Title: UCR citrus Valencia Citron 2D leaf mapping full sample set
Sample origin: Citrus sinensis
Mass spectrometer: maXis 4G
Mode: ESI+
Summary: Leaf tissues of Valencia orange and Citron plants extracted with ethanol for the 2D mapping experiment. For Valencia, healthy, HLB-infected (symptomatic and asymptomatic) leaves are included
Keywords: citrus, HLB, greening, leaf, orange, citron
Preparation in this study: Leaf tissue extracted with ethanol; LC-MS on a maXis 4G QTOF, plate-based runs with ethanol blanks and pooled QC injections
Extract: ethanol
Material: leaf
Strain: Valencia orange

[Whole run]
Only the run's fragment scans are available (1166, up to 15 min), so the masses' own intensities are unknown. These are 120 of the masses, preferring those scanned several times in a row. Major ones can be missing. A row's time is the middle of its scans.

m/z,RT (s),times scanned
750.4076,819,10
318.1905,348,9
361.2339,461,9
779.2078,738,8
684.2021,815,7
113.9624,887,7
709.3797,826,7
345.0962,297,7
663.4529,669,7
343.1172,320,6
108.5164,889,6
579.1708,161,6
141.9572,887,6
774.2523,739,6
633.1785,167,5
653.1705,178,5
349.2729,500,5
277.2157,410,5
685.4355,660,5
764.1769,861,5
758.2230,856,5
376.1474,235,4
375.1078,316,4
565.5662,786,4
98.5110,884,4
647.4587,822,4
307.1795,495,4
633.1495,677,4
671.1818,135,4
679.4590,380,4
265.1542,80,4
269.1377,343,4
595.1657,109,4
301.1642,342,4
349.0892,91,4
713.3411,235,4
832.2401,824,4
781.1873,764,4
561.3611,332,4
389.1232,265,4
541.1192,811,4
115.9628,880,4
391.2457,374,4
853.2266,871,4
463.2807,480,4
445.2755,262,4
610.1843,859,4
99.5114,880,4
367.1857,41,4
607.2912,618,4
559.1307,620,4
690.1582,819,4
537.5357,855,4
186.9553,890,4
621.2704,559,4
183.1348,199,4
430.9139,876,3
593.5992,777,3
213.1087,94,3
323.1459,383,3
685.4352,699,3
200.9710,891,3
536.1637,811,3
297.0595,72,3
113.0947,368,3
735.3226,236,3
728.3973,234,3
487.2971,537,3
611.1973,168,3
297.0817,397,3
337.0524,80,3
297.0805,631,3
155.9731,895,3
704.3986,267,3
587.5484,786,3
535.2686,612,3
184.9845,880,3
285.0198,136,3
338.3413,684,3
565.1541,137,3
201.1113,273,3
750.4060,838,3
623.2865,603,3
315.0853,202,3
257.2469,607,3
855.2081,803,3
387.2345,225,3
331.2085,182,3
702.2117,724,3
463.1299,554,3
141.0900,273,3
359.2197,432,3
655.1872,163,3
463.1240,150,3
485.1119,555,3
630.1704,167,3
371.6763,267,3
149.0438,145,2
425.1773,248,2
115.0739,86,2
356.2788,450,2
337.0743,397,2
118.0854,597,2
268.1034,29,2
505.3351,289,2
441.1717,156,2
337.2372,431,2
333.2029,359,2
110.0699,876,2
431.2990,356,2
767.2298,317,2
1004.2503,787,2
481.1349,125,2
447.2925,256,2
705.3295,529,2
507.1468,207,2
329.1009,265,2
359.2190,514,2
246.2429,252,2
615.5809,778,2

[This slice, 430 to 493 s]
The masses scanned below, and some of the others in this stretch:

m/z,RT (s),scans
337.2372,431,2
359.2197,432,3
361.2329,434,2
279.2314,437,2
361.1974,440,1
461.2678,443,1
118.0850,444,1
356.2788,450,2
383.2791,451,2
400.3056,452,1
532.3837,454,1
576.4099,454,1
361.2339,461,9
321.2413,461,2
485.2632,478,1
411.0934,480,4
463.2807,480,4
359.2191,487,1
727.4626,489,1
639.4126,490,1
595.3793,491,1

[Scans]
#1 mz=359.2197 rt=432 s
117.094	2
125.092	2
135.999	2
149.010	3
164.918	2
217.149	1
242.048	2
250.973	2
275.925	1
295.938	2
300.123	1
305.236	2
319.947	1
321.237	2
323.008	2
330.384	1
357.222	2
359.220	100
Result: Ion formula probably C20H32NaO4+. A better scan would help confirm this.

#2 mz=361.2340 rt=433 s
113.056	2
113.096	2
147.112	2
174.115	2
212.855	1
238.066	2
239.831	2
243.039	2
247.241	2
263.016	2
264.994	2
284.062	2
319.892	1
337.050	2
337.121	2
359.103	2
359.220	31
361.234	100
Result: Ion formula probably C20H34NaO4+.

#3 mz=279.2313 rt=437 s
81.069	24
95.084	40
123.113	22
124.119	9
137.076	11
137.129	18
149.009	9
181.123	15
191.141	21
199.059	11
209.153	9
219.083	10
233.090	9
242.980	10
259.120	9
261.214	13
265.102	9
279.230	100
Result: Ion formula probably C18H31O2+. Much of the strong signal is not assigned to this ion.

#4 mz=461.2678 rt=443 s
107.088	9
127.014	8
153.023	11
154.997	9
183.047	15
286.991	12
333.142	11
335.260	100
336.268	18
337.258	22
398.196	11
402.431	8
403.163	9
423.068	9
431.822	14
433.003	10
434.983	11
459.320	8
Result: Ion formula probably C23H42O7P+. A better scan would help confirm this.

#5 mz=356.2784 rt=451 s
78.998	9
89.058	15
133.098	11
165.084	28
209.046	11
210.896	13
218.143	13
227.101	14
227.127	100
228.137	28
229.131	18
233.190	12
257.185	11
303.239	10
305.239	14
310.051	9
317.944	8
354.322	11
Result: Ion formula probably C20H38NO4+.

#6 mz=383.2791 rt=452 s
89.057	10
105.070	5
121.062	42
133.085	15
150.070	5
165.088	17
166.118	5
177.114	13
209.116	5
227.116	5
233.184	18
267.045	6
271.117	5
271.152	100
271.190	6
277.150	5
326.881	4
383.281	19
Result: C22H39O5+; most likely C22H38O5 as [M+H]+. No structure assigned. Confidence 0.80.
Annotated peaks:
- 383.281 = C22H39O5+ (precursor)
- 271.190 = C15H27O4+
- 271.152 = C14H23O5+
- 209.116 = C12H17O3+
- 105.070 = C8H9+

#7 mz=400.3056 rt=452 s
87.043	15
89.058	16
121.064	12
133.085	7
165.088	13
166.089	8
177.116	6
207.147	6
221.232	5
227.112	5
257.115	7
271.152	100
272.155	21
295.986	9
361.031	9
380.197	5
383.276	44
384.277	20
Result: Appears at about the same time as scan 6, and together they fit one molecule, C22H38O5, as [M+H]+ there and [M+NH4]+ here. [M+NH4]+ of C22H38O5; best candidate, uncertain: Triton X-45(n=4), CC(C)(C)CC(C)(C)c1ccc(OCCOCCOCCOCCO)cc1. Confidence 0.52. Class: Benzene and substituted derivatives. A better scan would help confirm this.
Annotated peaks:
- 383.276 = C22H39O5+
- 271.152 = C14H23O5+
- 121.064 = C8H9O+
- 87.043 = C4H7O2+
Chance of each structure for C22H38O5 [M+NH4]+:
- Triton X-45(n=4), CC(C)(C)CC(C)(C)c1ccc(OCCOCCOCCOCCO)cc1 (52%)
- none of these (48%)

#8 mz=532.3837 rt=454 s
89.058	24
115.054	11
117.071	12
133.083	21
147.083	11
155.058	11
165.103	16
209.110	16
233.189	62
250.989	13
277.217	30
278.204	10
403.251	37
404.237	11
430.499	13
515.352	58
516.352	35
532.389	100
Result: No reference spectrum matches. No formula scored well.

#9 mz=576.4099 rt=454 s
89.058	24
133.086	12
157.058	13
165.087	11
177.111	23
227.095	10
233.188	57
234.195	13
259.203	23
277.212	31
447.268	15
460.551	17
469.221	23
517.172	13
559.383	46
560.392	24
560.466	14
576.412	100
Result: Ion formula probably C30H58NO9+.

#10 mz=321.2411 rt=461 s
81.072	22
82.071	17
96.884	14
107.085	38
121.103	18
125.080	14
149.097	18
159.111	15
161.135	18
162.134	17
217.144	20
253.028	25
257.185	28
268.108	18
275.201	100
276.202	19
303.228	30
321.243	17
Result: Ion formula C20H33O3+; adduct and structure open. Much of the strong signal is not assigned to this ion.

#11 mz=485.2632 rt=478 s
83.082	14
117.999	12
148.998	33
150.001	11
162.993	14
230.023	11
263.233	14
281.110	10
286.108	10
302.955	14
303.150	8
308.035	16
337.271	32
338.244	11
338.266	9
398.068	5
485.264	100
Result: [M+Na]+ of C23H43O7P; a weak lead is CCCCCC=CCC=CCCCCCCCC(=O)OCC(O)COP(=O)(O)OCC or something close to it. A better scan would help confirm this. Confidence 0.65.
Annotated peaks:
- 485.264 = C23H43NaO7P+ (precursor)
- 281.110 = C9H23NaO6P+
- 263.233 = C16H32NaO+
- 148.998 = C2H7NaO4P+

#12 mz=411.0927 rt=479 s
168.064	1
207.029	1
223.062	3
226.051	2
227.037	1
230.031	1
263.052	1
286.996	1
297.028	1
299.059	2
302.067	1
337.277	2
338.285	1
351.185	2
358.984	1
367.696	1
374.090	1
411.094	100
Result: Ion formula probably C22H16N2NaO5+. A better scan would help confirm this. Confidence 0.68.
Annotated peaks:
- 411.094 = C22H16N2NaO5+ (precursor)
- 207.029 = C10H7O5+

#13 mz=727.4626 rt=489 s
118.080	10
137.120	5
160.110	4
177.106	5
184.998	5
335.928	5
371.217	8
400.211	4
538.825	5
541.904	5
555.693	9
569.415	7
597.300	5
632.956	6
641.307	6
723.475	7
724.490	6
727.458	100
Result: Ion formula probably C39H67O12+. A better scan would help confirm this.

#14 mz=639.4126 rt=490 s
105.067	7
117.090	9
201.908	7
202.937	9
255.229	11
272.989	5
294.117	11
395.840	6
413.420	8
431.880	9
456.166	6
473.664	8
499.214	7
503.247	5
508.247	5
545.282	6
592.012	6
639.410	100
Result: Ion formula probably C33H60NaO10+. A better scan would help confirm this.

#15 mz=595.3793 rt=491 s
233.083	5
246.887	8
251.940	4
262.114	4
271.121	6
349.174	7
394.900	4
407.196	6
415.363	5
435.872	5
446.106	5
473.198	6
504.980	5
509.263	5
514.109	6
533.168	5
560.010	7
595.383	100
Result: Ion formula C31H56NaO9+; adduct and structure open. Another ion of the same compound would help confirm this.

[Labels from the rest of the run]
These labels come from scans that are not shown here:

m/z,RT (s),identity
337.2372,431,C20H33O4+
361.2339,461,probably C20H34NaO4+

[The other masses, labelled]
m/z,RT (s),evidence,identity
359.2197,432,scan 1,tentatively C20H32NaO4+
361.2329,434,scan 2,tentatively C20H34NaO4+
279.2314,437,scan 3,tentatively C18H31O2+ (the spectrum may be mixed)
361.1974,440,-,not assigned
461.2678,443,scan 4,tentatively C23H42O7P+
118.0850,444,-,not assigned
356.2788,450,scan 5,tentatively C20H38NO4+
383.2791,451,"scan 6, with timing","probably [M+H]+ of the molecule that gives 400.3056 (tentatively Triton X-45(n=4)), usually a lab contaminant"
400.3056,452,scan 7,"tentatively Triton X-45(n=4), C22H38O5 [M+NH4]+, usually a lab contaminant"
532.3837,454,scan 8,not assigned
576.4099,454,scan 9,tentatively C30H58NO9+
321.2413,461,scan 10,probably C20H33O3+ (the spectrum may be mixed)
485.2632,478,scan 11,"tentatively CCCCCC=CCC=CCCCCCCCC(=O)OCC(O)COP(=O)(O)OCC or an isomer, C23H43O7P [M+Na]+"
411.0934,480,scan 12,tentatively C22H16N2NaO5+
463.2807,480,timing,probably [M+H]+ of the molecule that gives 485.2632 (tentatively CCCCCC=CCC=CCCCCCCCC(=O)OCC(O)COP(=O)(O)OCC or an isomer)
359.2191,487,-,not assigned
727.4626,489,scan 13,tentatively C39H67O12+
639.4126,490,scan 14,tentatively C33H60NaO10+
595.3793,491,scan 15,probably C31H56NaO9+

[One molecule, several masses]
- At 452 s, 2 masses probably come from one molecule, tentatively Triton X-45(n=4) (C22H38O5), usually a lab contaminant: 400.3056 [M+NH4]+ and 383.2791 [M+H]+.
- At 478 s, 2 masses probably come from one molecule, tentatively CCCCCC=CCC=CCCCCCCCC(=O)OCC(O)COP(=O)(O)OCC or an isomer (C23H43O7P): 485.2632 [M+Na]+ and 463.2807 [M+H]+.